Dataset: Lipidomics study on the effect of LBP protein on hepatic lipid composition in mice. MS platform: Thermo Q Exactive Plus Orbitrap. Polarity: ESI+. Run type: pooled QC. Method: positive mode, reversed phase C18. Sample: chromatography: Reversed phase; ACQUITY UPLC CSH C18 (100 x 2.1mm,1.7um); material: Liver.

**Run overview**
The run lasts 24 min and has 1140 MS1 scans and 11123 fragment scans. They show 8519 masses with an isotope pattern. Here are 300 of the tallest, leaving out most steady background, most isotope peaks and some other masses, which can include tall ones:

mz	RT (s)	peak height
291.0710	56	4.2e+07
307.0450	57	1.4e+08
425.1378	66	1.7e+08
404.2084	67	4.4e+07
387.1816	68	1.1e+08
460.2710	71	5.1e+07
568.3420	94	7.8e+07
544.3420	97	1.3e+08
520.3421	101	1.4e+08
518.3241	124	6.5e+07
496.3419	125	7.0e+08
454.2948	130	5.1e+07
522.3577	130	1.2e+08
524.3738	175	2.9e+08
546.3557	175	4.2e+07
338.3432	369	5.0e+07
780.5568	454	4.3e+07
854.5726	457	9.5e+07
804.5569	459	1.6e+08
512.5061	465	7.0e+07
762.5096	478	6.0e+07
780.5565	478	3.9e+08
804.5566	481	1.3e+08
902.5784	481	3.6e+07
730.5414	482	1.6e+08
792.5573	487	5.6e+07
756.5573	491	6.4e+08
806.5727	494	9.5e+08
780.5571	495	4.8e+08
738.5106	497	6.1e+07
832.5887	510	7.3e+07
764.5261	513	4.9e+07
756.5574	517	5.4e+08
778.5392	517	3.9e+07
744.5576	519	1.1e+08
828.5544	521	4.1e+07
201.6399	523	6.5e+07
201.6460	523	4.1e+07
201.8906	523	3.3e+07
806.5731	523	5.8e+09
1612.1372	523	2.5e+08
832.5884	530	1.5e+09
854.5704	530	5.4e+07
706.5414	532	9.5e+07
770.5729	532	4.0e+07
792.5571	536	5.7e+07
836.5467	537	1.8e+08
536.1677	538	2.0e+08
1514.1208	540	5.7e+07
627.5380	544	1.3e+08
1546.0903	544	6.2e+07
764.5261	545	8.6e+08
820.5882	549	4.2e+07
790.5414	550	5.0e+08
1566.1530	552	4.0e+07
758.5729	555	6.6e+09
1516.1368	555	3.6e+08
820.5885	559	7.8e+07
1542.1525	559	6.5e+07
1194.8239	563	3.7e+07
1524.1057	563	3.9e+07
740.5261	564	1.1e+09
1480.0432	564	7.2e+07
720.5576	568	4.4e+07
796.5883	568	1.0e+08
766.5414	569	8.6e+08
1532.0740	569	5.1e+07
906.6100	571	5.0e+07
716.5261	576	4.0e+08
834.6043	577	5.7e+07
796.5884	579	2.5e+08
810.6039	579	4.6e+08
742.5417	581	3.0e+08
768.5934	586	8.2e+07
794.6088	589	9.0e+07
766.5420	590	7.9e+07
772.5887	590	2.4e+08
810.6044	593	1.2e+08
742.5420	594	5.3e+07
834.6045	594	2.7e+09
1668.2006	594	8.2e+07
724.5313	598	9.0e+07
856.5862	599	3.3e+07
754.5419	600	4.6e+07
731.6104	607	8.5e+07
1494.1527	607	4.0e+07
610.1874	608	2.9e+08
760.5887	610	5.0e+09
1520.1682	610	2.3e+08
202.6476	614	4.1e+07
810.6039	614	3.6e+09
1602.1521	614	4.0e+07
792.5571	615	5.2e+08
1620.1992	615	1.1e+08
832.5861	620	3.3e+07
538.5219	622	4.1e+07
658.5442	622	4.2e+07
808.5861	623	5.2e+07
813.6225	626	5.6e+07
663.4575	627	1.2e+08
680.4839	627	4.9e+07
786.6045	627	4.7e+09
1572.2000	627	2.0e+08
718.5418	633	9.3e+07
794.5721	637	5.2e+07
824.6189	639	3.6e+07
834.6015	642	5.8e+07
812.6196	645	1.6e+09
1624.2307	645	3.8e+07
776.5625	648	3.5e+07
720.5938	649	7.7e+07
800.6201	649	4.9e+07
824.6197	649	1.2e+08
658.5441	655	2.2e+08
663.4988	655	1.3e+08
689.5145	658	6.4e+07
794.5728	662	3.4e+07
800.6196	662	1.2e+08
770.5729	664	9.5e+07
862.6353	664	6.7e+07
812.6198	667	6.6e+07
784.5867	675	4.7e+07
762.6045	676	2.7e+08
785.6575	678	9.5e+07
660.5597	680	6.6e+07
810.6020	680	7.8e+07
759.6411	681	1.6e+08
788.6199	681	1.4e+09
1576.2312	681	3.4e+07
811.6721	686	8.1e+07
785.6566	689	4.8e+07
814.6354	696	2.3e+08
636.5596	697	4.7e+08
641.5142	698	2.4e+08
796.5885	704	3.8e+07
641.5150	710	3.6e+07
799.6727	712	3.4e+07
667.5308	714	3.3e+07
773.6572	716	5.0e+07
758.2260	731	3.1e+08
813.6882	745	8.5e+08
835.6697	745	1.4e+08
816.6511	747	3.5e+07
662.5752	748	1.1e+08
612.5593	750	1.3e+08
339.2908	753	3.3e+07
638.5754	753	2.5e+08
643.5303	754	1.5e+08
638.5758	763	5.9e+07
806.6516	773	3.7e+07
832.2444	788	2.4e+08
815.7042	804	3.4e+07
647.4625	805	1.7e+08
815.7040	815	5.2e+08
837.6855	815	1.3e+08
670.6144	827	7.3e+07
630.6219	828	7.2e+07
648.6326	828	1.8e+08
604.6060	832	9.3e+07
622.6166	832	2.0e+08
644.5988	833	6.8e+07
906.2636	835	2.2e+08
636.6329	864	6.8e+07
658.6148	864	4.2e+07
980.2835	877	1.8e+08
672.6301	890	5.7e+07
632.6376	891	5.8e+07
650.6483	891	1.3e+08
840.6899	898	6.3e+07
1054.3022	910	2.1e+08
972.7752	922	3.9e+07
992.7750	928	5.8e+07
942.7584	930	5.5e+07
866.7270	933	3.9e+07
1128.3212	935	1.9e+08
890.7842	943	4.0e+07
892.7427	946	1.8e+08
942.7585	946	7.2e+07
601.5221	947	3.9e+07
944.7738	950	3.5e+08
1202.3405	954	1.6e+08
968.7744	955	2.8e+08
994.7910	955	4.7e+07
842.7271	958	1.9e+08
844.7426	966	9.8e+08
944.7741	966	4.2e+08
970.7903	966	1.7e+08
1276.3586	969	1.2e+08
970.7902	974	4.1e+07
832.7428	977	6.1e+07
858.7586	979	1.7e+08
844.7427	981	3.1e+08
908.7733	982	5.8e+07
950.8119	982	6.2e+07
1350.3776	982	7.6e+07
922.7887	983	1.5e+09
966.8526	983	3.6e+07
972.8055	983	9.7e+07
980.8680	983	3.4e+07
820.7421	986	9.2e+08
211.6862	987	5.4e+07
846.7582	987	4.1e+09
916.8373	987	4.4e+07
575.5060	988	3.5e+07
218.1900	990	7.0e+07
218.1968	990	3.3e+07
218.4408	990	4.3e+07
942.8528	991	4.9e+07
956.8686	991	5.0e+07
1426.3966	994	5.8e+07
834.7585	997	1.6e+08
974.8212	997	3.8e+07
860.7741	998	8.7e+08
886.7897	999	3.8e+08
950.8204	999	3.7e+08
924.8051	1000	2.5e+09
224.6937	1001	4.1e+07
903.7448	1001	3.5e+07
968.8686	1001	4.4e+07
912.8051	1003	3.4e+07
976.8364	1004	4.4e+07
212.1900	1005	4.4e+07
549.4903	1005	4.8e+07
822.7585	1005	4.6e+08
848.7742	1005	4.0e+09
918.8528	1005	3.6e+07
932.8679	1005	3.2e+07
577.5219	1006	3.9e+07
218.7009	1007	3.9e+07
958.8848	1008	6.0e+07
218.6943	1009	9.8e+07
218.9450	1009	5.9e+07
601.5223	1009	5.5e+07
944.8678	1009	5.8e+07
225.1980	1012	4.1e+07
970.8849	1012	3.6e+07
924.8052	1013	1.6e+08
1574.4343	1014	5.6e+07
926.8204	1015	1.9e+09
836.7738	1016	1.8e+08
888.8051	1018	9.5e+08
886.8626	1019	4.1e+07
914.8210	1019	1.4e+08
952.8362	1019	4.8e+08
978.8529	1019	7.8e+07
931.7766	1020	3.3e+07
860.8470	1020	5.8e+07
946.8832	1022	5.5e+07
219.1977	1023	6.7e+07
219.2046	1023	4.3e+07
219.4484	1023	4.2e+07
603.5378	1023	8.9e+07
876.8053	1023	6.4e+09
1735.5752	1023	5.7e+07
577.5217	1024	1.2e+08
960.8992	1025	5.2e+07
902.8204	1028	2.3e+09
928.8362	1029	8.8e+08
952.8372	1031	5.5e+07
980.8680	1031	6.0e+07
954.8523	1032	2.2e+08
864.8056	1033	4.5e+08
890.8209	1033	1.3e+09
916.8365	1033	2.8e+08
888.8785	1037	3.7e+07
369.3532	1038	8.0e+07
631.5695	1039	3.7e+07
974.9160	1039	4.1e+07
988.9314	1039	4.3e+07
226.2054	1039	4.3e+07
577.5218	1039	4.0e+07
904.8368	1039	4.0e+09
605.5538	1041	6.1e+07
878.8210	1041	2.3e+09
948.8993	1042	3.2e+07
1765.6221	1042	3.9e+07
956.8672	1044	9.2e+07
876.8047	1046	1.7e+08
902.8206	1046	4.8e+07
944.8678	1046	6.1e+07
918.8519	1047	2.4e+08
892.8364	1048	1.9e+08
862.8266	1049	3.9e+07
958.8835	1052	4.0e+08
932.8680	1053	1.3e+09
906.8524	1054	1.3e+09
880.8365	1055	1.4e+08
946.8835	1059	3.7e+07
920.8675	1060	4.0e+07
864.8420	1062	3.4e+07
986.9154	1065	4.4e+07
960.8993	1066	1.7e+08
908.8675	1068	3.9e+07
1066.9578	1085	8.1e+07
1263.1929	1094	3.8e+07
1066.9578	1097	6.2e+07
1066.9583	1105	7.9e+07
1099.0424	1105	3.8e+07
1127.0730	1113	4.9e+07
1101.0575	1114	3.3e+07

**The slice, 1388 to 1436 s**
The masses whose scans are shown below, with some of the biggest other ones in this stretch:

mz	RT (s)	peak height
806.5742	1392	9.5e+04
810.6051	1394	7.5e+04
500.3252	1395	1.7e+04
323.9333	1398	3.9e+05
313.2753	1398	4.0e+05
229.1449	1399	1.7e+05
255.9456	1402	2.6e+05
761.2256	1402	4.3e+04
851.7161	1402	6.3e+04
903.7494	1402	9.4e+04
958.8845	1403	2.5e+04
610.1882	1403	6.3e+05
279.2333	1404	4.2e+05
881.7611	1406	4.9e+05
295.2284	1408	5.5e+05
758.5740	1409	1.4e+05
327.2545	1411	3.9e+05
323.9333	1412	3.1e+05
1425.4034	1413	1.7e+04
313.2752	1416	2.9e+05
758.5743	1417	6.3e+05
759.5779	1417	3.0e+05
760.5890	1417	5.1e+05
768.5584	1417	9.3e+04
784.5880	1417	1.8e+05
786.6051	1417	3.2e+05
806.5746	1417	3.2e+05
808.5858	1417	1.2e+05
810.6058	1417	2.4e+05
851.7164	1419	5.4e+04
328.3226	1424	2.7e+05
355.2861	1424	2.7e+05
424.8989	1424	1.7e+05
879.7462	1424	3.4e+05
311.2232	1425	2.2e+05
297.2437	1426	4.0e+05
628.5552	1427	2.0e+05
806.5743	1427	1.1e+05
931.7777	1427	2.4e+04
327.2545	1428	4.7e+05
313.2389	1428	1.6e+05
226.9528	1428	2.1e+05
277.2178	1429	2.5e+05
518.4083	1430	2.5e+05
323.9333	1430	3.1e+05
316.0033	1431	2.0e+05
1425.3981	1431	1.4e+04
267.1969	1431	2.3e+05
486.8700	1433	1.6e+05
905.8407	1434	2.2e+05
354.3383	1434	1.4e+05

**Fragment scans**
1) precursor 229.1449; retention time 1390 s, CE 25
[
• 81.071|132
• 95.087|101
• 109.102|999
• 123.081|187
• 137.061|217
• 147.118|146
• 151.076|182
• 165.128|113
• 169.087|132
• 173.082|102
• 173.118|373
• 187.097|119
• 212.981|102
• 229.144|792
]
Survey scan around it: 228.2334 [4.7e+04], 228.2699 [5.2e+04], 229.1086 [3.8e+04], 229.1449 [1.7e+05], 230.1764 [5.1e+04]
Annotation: Losses from the precursor: C4H8 to 173.082, CH2O2 + H2O to 165.128. Candidate ion formulas, none certain: C12H21O4+, score 0.75. If right, neutral C12H20O4, [M+H]+. If C12H21O4+: fragment formulas: 173.118 C9H17O3+, 173.082 C8H13O4+, 169.087 C9H13O3+, 165.128 C11H17O+, 151.076 C9H11O2+, 147.118 C11H15+, 123.081 C8H11O+, 109.102 C8H13+, 95.087 C7H11+, 81.071 C6H9+. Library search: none.

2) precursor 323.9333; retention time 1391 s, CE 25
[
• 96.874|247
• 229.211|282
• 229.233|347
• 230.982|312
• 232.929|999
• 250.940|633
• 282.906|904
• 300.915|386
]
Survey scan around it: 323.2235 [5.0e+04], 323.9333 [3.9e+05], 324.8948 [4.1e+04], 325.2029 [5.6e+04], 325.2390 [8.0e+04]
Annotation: Likely inorganic or metal-containing ion. Estimated probability 0.80.

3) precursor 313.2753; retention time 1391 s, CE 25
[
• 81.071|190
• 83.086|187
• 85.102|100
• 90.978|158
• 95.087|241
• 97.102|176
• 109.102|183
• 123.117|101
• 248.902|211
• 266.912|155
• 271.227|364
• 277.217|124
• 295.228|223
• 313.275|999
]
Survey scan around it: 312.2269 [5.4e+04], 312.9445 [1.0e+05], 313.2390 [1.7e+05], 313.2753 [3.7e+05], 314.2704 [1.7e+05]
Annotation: Ion formula C19H37O3+; adduct and structure open. Possibly formed in the source. Estimated probability 0.99. The spectrum may be mixed.
Annotated peaks: m/z 81.071 C6H9+ | m/z 83.086 C6H11+ | m/z 85.102 C6H13+ | m/z 95.087 C7H11+ | m/z 97.102 C7H13+ | m/z 109.102 C8H13+ | m/z 123.117 C9H15+ | m/z 313.275 C19H37O3+ precursor

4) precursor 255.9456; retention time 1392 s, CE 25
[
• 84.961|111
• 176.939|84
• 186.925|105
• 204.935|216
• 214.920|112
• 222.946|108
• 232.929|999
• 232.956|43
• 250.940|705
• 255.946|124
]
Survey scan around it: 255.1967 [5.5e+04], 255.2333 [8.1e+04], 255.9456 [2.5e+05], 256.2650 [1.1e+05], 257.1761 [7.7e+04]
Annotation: Likely inorganic or metal-containing ion. Estimated probability 0.80.

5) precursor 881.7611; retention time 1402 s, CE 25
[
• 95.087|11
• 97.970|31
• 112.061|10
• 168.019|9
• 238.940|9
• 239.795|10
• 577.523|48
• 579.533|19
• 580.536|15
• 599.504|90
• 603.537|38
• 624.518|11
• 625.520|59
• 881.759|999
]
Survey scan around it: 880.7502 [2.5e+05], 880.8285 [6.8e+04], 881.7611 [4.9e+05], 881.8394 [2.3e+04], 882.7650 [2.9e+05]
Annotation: Likely formula C55H102O6 ([M+Na]+, ion C55H102NaO6+). Estimated probability 0.93. Likely class: Glycerolipids.
Annotated peaks: m/z 95.087 C7H11+ | m/z 599.504 C37H68NaO4+ | m/z 625.520 C39H70NaO4+ | m/z 881.759 C55H102NaO6+ precursor

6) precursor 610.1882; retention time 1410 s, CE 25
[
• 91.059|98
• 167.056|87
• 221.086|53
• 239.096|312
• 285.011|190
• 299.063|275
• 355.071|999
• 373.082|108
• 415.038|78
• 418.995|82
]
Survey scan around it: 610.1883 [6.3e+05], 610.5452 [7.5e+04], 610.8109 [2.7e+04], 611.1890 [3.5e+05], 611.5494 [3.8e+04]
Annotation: Likely siloxane background ion. Estimated probability 0.95.

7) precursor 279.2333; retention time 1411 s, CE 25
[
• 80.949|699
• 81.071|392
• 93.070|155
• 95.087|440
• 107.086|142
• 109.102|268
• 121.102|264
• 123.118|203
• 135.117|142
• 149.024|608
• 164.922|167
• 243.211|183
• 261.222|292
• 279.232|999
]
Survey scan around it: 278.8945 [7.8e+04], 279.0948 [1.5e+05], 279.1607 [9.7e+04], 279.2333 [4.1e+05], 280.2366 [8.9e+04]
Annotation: Ion formula C18H31O2+; adduct and structure open. Estimated probability 1.00. Likely class: Fatty Acyls. The spectrum may be mixed.
Annotated peaks: m/z 81.071 C6H9+ | m/z 93.070 C7H9+ | m/z 95.087 C7H11+ | m/z 107.086 C8H11+ | m/z 109.102 C8H13+ | m/z 121.102 C9H13+ | m/z 123.118 C9H15+ | m/z 135.117 C10H15+ | m/z 279.232 C18H31O2+ precursor

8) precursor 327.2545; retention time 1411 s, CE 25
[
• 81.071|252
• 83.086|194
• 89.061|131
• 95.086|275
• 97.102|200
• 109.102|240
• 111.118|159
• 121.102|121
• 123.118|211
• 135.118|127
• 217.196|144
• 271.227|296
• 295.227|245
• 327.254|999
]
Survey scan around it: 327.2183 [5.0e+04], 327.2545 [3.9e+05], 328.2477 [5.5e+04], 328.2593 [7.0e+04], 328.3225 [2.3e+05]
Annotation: Ion formula C19H35O4+; adduct and structure open. Estimated probability 0.98.
Annotated peaks: m/z 81.071 C6H9+ | m/z 83.086 C6H11+ | m/z 95.086 C7H11+ | m/z 97.102 C7H13+ | m/z 109.102 C8H13+ | m/z 111.118 C8H15+ | m/z 121.102 C9H13+ | m/z 123.118 C9H15+ | m/z 135.118 C10H15+ | m/z 327.254 C19H35O4+ precursor

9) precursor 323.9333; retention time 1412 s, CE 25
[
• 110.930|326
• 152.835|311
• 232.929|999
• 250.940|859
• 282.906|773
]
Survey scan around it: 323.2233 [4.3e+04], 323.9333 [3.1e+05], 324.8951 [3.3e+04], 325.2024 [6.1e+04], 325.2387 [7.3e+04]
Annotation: Likely inorganic or metal-containing ion. Estimated probability 0.80.

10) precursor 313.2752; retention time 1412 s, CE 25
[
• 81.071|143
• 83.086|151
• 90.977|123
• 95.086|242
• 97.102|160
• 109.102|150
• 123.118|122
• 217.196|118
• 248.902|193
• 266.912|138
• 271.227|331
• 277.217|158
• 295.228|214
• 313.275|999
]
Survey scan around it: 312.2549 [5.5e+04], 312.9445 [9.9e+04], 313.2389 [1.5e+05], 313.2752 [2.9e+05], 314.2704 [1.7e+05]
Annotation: Ion formula C19H37O3+; adduct and structure open. Possibly formed in the source. Estimated probability 0.99. The spectrum may be mixed.
Annotated peaks: m/z 81.071 C6H9+ | m/z 83.086 C6H11+ | m/z 95.086 C7H11+ | m/z 97.102 C7H13+ | m/z 109.102 C8H13+ | m/z 123.118 C9H15+ | m/z 313.275 C19H37O3+ precursor

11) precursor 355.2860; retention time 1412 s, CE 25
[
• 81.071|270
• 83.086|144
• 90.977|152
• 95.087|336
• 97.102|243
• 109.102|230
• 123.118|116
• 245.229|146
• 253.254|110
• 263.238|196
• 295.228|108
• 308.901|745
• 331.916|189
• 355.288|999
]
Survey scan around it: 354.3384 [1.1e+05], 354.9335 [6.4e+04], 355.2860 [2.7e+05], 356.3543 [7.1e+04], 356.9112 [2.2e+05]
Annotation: Ion formula C21H39O4+; adduct and structure open. Possibly formed in the source. Estimated probability 0.99.
Annotated peaks: m/z 81.071 C6H9+ | m/z 83.086 C6H11+ | m/z 95.087 C7H11+ | m/z 97.102 C7H13+ | m/z 109.102 C8H13+ | m/z 123.118 C9H15+ | m/z 245.229 C18H29+ | m/z 253.254 C17H33O+ | m/z 295.228 C18H31O3+ | m/z 355.288 C21H39O4+ precursor

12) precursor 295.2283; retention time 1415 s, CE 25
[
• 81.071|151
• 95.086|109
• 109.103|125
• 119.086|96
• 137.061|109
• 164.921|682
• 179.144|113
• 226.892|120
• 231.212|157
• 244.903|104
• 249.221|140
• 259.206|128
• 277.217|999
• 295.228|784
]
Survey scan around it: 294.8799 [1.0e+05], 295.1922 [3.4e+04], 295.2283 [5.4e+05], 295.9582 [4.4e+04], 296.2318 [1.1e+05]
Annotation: Ion formula C18H31O3+; adduct and structure open.

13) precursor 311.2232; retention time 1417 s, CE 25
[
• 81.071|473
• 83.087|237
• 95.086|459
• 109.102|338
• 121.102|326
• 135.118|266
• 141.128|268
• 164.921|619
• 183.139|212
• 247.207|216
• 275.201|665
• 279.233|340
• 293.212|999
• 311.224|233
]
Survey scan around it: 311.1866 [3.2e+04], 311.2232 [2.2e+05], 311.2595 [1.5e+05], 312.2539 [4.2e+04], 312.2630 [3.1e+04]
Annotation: Ion formula C18H31O4+; adduct and structure open. Estimated probability 0.97. The spectrum may be mixed.
Annotated peaks: m/z 81.071 C6H9+ | m/z 83.087 C6H11+ | m/z 95.086 C7H11+ | m/z 109.102 C8H13+ | m/z 121.102 C9H13+ | m/z 135.118 C10H15+ | m/z 141.128 C9H17O+ | m/z 183.139 C11H19O2+ | m/z 311.224 C18H31O4+ precursor

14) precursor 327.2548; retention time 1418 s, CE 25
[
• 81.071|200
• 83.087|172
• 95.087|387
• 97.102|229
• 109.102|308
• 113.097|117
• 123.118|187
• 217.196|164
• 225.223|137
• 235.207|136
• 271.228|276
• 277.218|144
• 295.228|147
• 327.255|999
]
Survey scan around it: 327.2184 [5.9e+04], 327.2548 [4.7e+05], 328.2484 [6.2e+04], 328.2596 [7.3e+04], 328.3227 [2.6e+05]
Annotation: Ion formula C19H35O4+; adduct and structure open. This scan alone may not settle the call. Estimated probability 0.95.
Annotated peaks: m/z 81.071 C6H9+ | m/z 83.087 C6H11+ | m/z 95.087 C7H11+ | m/z 97.102 C7H13+ | m/z 109.102 C8H13+ | m/z 113.097 C7H13O+ | m/z 123.118 C9H15+ | m/z 217.196 C16H25+ | m/z 225.223 C15H29O+ | m/z 235.207 C16H27O+ | m/z 277.218 C18H29O2+ | m/z 295.228 C18H31O3+ | m/z 327.255 C19H35O4+ precursor

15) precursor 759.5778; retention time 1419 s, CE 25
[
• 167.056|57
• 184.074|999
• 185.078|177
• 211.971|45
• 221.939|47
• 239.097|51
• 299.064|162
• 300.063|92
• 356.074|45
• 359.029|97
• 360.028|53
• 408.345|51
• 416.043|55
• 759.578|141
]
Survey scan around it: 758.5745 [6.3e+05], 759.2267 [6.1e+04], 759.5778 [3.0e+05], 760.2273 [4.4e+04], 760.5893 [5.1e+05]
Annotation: Probably PC 34:2, C42H80NO8P, as [M+H]+. The selected precursor is its M+1 isotope peak. Estimated probability 0.84.

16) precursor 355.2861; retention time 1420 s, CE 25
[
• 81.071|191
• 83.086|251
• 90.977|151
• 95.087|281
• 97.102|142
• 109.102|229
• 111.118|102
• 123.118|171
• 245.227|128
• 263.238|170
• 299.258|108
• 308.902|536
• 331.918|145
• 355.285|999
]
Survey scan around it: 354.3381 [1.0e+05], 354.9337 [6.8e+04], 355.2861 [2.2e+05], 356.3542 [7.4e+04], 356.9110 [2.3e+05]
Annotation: Fragments with one fitting formula: 123.118 C9H15+, 111.118 C8H15+, 109.102 C8H13+, 97.102 C7H13+, 95.087 C7H11+, 83.086 C6H11+, 81.071 C6H9+. No confident formula. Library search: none.

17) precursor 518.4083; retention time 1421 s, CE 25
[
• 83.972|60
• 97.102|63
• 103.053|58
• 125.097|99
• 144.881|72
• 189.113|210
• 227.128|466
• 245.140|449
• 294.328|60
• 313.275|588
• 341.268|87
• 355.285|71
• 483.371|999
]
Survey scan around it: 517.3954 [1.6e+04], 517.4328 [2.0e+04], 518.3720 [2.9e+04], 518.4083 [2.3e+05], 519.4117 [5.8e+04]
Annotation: Tentative composition C28H56NO7+.
Annotated peaks: m/z 97.102 C7H13+ | m/z 125.097 C8H13O+ | m/z 245.140 C12H21O5+ | m/z 483.371 C28H51O6+

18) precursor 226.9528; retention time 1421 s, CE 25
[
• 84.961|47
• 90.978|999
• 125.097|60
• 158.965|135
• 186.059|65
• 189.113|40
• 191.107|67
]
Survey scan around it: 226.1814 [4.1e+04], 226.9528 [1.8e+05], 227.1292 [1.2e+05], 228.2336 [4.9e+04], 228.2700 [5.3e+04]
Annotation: Likely salt cluster ion. Estimated probability 0.97. The spectrum may be mixed.

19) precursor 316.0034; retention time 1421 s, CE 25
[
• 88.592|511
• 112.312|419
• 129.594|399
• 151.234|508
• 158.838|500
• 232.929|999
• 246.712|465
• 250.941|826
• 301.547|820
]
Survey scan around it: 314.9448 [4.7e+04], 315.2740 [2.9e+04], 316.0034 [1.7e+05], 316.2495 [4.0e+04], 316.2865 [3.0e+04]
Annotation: Likely inorganic or metal-containing ion. This scan alone may not settle the call. Estimated probability 0.78.

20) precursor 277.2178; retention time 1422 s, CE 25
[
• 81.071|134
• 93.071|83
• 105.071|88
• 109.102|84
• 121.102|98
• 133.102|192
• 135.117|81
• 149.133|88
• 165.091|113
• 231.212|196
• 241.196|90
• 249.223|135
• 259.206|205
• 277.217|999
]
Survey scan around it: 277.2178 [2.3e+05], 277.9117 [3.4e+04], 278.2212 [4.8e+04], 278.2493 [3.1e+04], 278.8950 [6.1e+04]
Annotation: Ion formula C18H29O2+; adduct and structure open. Possibly formed in the source. Estimated probability 1.00.
Annotated peaks: m/z 81.071 C6H9+ | m/z 93.071 C7H9+ | m/z 105.071 C8H9+ | m/z 109.102 C8H13+ | m/z 121.102 C9H13+ | m/z 133.102 C10H13+ | m/z 135.117 C10H15+ | m/z 149.133 C11H17+ | m/z 249.223 C17H29O+ | m/z 277.217 C18H29O2+ precursor

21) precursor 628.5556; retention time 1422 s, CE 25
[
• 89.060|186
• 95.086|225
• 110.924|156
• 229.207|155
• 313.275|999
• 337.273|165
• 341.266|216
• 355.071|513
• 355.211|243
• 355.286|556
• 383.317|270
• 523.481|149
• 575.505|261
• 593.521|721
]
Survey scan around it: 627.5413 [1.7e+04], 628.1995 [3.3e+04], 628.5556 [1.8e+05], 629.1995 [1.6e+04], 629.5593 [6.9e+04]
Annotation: Likely formula C37H70O6 ([M+NH4]+, ion C37H74NO6+). Estimated probability 0.88. Likely class: Glycerolipids.
Annotated peaks: m/z 95.086 C7H11+ | m/z 313.275 C19H37O3+ | m/z 355.286 C21H39O4+ | m/z 383.317 C23H43O4+ | m/z 523.481 C36H61NO+• | m/z 593.521 C37H69O5+

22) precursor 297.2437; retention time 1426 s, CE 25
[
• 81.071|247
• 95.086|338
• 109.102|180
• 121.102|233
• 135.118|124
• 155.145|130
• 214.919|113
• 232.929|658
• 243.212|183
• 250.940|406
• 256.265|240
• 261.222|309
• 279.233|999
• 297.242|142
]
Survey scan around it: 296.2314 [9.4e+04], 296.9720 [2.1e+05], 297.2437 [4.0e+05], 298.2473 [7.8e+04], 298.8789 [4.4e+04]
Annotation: Ion formula C18H33O3+; adduct and structure open.

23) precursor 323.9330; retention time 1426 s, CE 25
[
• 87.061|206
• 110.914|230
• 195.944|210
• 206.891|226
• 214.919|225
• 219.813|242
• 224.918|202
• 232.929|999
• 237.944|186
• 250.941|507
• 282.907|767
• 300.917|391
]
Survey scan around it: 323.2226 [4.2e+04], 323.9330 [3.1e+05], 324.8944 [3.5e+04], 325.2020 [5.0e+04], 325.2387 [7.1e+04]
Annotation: Likely inorganic or metal-containing ion. Estimated probability 0.80.

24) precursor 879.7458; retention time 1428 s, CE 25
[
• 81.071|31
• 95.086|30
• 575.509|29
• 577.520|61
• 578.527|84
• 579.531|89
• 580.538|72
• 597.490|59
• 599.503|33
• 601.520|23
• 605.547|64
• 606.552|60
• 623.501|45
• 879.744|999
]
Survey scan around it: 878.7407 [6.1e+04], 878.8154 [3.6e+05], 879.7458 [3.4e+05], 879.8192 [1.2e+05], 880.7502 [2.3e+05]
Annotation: Ion formula C55H100NaO6+; adduct and structure open. This scan alone may not settle the call.

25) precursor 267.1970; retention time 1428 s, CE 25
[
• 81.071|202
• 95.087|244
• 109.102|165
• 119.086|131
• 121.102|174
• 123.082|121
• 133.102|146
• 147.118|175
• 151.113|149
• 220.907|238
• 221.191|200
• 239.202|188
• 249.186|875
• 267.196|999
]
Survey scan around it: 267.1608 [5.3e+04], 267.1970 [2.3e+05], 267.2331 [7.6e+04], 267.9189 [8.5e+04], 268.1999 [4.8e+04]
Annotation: Fragments with one fitting formula: 147.118 C11H15+, 133.102 C10H13+, 123.082 C8H11O+, 121.102 C9H13+, 119.086 C9H11+, 109.102 C8H13+, 95.087 C7H11+, 81.071 C6H9+. No confident formula. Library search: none. The spectrum may be mixed.

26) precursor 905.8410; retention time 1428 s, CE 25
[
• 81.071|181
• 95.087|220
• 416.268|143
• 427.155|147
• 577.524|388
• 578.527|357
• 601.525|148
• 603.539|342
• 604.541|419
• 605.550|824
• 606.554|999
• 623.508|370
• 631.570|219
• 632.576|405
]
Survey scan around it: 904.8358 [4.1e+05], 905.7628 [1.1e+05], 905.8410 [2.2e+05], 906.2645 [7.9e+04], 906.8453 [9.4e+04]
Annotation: Tentative composition C57H110NO6+. The selected precursor is its M+1 isotope peak.

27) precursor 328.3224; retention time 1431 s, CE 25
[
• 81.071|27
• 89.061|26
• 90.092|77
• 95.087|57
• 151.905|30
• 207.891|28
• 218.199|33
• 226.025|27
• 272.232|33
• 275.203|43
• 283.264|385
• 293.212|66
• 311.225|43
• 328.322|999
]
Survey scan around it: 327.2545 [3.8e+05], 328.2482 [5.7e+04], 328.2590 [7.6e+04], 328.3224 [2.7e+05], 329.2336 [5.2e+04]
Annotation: Ion formula C20H42NO2+; adduct and structure open. This scan alone may not settle the call.

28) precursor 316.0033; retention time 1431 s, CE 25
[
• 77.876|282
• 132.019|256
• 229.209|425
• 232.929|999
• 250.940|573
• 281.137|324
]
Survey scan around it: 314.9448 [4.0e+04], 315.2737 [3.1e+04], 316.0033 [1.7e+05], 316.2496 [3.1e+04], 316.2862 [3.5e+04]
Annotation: Likely inorganic or metal-containing ion. Estimated probability 0.80.

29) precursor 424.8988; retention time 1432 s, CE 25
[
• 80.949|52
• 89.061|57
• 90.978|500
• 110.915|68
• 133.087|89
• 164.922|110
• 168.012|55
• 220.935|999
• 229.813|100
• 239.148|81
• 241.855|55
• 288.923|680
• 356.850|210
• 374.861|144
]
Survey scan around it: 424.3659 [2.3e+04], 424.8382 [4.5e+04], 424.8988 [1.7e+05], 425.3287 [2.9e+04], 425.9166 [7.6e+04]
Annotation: Fragments with one fitting formula: 133.087 C6H13O3+, 89.061 C4H9O2+. No confident formula. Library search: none.

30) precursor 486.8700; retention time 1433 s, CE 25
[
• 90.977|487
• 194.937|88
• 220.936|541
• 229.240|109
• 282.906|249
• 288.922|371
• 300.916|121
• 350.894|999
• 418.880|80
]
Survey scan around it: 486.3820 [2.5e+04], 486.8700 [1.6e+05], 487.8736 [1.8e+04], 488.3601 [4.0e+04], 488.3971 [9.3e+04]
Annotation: Likely inorganic or metal-containing ion. Estimated probability 0.80.

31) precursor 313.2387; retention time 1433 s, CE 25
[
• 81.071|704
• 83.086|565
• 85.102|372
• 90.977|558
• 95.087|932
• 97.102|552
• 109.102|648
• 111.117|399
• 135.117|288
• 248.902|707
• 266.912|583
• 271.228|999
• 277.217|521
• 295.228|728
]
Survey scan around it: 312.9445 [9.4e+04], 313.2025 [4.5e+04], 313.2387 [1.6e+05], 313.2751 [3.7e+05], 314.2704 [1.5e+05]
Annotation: Ion formula C18H33O4+; adduct and structure open. Estimated probability 0.98. The spectrum may be mixed.
Annotated peaks: m/z 81.071 C6H9+ | m/z 83.086 C6H11+ | m/z 85.102 C6H13+ | m/z 95.087 C7H11+ | m/z 97.102 C7H13+ | m/z 109.102 C8H13+ | m/z 111.117 C8H15+ | m/z 135.117 C10H15+

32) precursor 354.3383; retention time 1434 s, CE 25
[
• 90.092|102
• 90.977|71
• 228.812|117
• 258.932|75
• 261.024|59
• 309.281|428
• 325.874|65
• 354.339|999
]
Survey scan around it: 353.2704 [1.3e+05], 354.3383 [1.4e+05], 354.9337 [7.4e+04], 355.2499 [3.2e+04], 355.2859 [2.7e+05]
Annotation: Likely formula C22H43NO2 ([M+H]+, ion C22H44NO2+). Estimated probability 0.94. Likely class: Fatty Acyls.
Ranked candidates for C22H43NO2 [M+H]+: 2-(dimethylamino)ethyl (Z)-octadec-9-enoate, CCCCCCCCC=CCCCCCCCC(=O)OCCN(C)C 0.18 | 1-(dimethylamino)ethyl (Z)-octadec-9-enoate, CCCCCCCCC=CCCCCCCCC(=O)OC(C)N(C)C 0.18 | not listed 0.64
Annotated peaks: m/z 90.092 C4H12NO+ | m/z 309.281 C20H37O2+ | m/z 354.339 C22H44NO2+ precursor

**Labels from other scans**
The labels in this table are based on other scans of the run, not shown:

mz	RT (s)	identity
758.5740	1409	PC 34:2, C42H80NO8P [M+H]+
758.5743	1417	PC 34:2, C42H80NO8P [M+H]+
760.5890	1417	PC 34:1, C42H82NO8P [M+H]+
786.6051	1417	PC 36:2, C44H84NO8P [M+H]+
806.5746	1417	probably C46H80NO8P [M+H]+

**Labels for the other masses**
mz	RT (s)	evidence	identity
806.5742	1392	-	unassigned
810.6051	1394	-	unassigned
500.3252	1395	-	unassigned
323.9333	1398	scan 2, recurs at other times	probably an inorganic or metal-containing ion (perhaps background, or a peak's tail)
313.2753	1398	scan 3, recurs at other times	C19H37O3+ (the spectrum may be mixed) (perhaps background, or a peak's tail)
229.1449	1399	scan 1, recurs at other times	unassigned (perhaps background, or a peak's tail)
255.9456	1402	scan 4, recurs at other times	probably an inorganic or metal-containing ion (perhaps background, or a peak's tail)
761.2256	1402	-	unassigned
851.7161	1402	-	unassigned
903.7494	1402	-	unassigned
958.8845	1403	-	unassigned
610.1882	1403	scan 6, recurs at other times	probably a siloxane background ion (perhaps background, or a peak's tail)
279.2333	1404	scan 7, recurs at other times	C18H31O2+ (the spectrum may be mixed) (perhaps background, or a peak's tail)
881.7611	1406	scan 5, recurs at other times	probably C55H102O6 [M+Na]+ (perhaps background, or a peak's tail)
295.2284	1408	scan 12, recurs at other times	probably C18H31O3+ (perhaps background, or a peak's tail)
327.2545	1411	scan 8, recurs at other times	C19H35O4+ (perhaps background, or a peak's tail)
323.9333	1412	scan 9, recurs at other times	probably an inorganic or metal-containing ion (perhaps background, or a peak's tail)
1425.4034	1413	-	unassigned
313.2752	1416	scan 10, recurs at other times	C19H37O3+ (the spectrum may be mixed) (perhaps background, or a peak's tail)
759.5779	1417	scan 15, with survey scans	probably an isotope peak of 758.5743
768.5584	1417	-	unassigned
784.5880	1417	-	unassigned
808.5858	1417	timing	probably [M+Na]+ of the molecule that gives 786.6051 (PC 36:2)
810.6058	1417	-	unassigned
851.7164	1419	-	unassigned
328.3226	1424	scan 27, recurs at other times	probably C20H42NO2+ (perhaps background, or a peak's tail)
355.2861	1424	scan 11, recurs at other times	C21H39O4+ (perhaps background, or a peak's tail)
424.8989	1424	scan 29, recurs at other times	unassigned (perhaps background, or a peak's tail)
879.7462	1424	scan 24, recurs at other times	probably C55H100NaO6+ (perhaps background, or a peak's tail)
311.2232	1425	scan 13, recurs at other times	C18H31O4+ (the spectrum may be mixed) (perhaps background, or a peak's tail)
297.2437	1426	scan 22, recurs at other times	probably C18H33O3+ (perhaps background, or a peak's tail)
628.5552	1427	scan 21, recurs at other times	probably C37H70O6 [M+NH4]+ (perhaps background, or a peak's tail)
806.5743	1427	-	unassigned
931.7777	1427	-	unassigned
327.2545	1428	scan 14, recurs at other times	probably C19H35O4+ (perhaps background, or a peak's tail)
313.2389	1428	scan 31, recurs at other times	C18H33O4+ (the spectrum may be mixed) (perhaps background, or a peak's tail)
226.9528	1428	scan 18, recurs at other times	probably a salt cluster ion (perhaps background, or a peak's tail)
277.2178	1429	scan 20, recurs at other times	C18H29O2+ (perhaps background, or a peak's tail)
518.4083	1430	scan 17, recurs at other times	tentatively C28H56NO7+ (perhaps background, or a peak's tail)
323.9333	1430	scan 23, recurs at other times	probably an inorganic or metal-containing ion (perhaps background, or a peak's tail)
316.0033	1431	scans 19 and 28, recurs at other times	probably an inorganic or metal-containing ion (perhaps background, or a peak's tail)
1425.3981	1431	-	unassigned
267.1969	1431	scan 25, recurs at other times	unassigned (perhaps background, or a peak's tail)
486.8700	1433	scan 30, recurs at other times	probably an inorganic or metal-containing ion (perhaps background, or a peak's tail)
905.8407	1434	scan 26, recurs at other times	perhaps an isotope peak of C57H110NO6+ (perhaps background, or a peak's tail)
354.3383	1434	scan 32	probably C22H43NO2 [M+H]+

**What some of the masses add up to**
- At 1417 s, 2 masses probably come from one molecule, PC 36:2 (C44H84NO8P): 786.6051 [M+H]+ and 808.5858 [M+Na]+.